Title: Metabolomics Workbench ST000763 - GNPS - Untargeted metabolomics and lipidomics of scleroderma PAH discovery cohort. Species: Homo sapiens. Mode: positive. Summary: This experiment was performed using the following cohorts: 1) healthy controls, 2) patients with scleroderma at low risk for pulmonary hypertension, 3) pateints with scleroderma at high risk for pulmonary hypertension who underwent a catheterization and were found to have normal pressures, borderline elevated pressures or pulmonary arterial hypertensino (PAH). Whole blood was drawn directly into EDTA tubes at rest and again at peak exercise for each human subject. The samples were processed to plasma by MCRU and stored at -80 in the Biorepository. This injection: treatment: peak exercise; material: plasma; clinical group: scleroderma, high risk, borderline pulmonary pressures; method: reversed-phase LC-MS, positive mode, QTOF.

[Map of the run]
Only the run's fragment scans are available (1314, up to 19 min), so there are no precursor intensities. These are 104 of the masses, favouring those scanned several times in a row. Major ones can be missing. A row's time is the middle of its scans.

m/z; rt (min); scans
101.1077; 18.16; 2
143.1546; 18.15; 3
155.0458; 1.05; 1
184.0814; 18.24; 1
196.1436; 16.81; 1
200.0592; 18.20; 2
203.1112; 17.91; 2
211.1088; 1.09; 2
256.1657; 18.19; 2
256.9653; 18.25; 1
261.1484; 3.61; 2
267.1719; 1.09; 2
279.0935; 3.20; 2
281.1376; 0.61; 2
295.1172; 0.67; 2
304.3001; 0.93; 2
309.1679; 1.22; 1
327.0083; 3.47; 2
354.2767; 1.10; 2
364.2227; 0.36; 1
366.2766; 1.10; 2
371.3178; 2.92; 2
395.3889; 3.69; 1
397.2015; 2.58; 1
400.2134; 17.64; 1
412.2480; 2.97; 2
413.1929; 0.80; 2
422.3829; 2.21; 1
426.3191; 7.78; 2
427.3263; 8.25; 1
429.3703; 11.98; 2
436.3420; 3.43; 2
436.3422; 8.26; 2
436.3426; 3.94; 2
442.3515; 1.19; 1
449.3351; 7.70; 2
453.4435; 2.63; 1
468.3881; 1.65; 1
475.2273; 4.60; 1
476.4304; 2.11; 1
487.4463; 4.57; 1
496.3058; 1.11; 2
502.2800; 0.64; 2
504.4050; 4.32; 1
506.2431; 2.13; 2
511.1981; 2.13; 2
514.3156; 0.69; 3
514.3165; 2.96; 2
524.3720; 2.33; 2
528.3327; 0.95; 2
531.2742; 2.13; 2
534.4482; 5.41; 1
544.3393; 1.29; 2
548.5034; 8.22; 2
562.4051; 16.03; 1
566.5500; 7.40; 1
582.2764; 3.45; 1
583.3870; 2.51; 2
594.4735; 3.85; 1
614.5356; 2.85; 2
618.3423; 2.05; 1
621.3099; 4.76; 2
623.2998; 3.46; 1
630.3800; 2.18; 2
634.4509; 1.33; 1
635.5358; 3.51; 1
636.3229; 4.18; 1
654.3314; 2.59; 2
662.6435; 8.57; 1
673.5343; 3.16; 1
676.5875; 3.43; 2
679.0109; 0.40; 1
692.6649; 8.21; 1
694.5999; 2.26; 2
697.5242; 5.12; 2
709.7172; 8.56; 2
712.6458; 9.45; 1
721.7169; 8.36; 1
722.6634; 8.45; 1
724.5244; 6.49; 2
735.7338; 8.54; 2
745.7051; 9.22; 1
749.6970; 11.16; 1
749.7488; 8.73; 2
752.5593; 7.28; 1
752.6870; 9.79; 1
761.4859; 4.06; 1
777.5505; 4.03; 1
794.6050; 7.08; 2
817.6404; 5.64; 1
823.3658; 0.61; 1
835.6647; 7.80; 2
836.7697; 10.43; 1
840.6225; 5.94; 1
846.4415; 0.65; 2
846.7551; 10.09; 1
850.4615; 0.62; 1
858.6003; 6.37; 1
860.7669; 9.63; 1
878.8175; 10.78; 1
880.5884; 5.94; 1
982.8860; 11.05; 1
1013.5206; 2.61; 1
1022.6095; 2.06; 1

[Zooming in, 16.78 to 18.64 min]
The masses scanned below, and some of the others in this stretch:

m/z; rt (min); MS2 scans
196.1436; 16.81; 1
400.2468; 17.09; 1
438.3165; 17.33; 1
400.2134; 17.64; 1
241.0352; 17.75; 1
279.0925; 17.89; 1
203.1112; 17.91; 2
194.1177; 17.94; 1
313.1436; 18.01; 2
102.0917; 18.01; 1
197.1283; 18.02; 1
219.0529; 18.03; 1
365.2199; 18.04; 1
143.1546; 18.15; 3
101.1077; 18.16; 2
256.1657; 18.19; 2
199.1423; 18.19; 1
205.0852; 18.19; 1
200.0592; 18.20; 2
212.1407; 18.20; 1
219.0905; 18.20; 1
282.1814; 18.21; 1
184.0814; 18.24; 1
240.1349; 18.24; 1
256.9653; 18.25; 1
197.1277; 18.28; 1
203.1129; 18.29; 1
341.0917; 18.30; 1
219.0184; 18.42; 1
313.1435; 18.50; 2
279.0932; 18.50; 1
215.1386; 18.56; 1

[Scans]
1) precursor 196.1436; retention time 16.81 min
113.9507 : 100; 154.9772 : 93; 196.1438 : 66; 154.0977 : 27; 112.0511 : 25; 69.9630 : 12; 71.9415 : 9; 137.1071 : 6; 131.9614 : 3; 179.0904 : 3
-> Tentative composition C10H18N3O+. Another ion of the same compound would help confirm this. Some main peaks are unassigned, so the spectrum may be mixed.

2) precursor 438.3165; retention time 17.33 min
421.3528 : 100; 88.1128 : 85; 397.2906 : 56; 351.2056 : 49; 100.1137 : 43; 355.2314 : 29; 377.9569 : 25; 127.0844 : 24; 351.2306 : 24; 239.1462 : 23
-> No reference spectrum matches. No confident formula. Fragments with one fitting formula: 88.1128 C5H14N+.

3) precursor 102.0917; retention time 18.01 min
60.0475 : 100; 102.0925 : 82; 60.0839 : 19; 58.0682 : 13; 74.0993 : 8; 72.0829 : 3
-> Tentative composition C5H12NO+.

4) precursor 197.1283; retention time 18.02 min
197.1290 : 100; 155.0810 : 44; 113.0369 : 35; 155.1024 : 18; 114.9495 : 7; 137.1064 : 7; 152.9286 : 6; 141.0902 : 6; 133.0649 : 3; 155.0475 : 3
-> Ion formula C10H17N2O2+; adduct and structure open. This scan alone may not settle the call.

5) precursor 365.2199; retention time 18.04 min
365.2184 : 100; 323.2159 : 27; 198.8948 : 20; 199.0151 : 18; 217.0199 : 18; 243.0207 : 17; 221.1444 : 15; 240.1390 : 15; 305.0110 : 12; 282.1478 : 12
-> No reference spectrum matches. No confident formula.

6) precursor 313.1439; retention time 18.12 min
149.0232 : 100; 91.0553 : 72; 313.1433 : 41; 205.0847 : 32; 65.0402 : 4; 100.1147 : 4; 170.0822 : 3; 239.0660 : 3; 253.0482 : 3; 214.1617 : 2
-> Likely Benzyl butyl phthalate, CCCCOC(=O)c1ccccc1C(=O)OCc1ccccc1 or a close isomer (C19H20O4, [M+H]+). (p = 0.80). Class: Benzene and substituted derivatives. This scan alone may not settle the call.
Fragment ions:
  313.1433 = precursor
  149.0232 = C8H5O3+
  91.0553 = C7H7+

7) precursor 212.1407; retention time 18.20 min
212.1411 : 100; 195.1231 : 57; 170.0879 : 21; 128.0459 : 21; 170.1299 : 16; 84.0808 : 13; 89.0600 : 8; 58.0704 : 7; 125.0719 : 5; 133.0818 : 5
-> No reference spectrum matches. No confident formula. Losses from the precursor: C2H2O to 170.1299. Fragments with one fitting formula: 125.0719 C6H9N2O+, 89.0600 C4H9O2+, 84.0808 C5H10N+. Often a marker: 84.0808 (lysine or pipecolate immonium); isomers are possible.

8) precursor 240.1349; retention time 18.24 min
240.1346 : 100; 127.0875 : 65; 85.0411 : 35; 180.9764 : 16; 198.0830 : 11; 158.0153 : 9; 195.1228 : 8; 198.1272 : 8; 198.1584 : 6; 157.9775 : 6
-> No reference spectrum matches. No confident formula. Fragments with one fitting formula: 127.0875 C6H11N2O+.

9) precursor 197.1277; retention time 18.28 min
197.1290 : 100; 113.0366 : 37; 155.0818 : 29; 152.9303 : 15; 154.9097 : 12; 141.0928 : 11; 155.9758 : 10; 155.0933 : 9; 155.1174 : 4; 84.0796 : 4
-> Tentative composition C10H17N2O2+. This scan alone may not settle the call.

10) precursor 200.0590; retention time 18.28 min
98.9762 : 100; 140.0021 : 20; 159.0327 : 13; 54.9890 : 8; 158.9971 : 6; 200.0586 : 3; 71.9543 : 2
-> Probably not a sample metabolite as such: calcium adduct ion, CaC7H14NO3+. (p = 0.58)

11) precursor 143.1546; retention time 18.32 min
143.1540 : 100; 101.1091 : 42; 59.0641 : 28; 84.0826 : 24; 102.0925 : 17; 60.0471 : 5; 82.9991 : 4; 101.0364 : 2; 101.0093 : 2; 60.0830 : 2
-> Tentative composition C8H19N2+. This spectrum alone may not be enough to confirm it.

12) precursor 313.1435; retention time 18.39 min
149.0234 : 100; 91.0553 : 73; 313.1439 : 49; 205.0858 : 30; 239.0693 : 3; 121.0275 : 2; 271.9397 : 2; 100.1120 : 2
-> Likely Benzyl butyl phthalate, CCCCOC(=O)c1ccccc1C(=O)OCc1ccccc1 or a close isomer (C19H20O4, [M+H]+). (p = 0.81). Class: Benzene and substituted derivatives.
Fragment ions:
  313.1439 = precursor
  205.0858 = C12H13O3+
  149.0234 = C8H5O3+
  91.0553 = C7H7+
Chance of each structure for C19H20O4 [M+H]+:
  0.45 Benzyl butyl phthalate, CCCCOC(=O)c1ccccc1C(=O)OCc1ccccc1
  0.55 something else

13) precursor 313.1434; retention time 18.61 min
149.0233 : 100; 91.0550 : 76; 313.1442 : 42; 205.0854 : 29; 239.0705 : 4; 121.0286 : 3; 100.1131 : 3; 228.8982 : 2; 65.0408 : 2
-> Likely Benzyl butyl phthalate, CCCCOC(=O)c1ccccc1C(=O)OCc1ccccc1 or a close isomer (C19H20O4, [M+H]+). (p = 0.81). Class: Benzene and substituted derivatives.
Fragment ions:
  313.1442 = precursor
  239.0705 = C15H11O3+ (loss of C4H10O)
  205.0854 = C12H13O3+
  149.0233 = C8H5O3+
  91.0550 = C7H7+
Chance of each structure for C19H20O4 [M+H]+:
  0.45 Benzyl butyl phthalate, CCCCOC(=O)c1ccccc1C(=O)OCc1ccccc1
  0.55 something else

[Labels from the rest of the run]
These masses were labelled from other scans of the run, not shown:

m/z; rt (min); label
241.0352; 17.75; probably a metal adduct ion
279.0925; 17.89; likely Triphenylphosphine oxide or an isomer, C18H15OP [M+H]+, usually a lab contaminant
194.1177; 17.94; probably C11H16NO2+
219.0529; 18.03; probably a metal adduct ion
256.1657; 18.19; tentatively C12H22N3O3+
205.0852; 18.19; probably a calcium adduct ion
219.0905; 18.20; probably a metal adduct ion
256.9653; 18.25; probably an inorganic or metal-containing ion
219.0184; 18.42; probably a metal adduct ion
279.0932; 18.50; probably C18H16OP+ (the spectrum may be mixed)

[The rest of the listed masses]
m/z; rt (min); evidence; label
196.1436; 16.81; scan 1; tentatively C10H18N3O+ (the spectrum may be mixed)
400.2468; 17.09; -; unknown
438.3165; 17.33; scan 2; unknown
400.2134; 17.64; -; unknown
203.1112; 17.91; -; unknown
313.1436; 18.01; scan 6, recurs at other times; likely Benzyl butyl phthalate or an isomer, C19H20O4 [M+H]+, usually a lab contaminant (perhaps background, or a peak's tail)
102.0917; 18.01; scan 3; tentatively C5H12NO+
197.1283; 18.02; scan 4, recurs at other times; probably C10H17N2O2+ (perhaps background, or a peak's tail)
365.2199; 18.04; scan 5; unknown
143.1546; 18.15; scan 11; tentatively C8H19N2+
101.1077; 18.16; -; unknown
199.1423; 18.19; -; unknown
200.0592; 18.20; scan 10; probably a calcium adduct ion
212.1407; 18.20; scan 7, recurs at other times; unknown (perhaps background, or a peak's tail)
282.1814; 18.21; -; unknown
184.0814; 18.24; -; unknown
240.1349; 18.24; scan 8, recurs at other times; unknown (perhaps background, or a peak's tail)
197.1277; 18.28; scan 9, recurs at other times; tentatively C10H17N2O2+ (perhaps background, or a peak's tail)
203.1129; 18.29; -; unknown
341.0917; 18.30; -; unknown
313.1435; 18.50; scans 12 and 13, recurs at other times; likely Benzyl butyl phthalate or an isomer, C19H20O4 [M+H]+, usually a lab contaminant (perhaps background, or a peak's tail)
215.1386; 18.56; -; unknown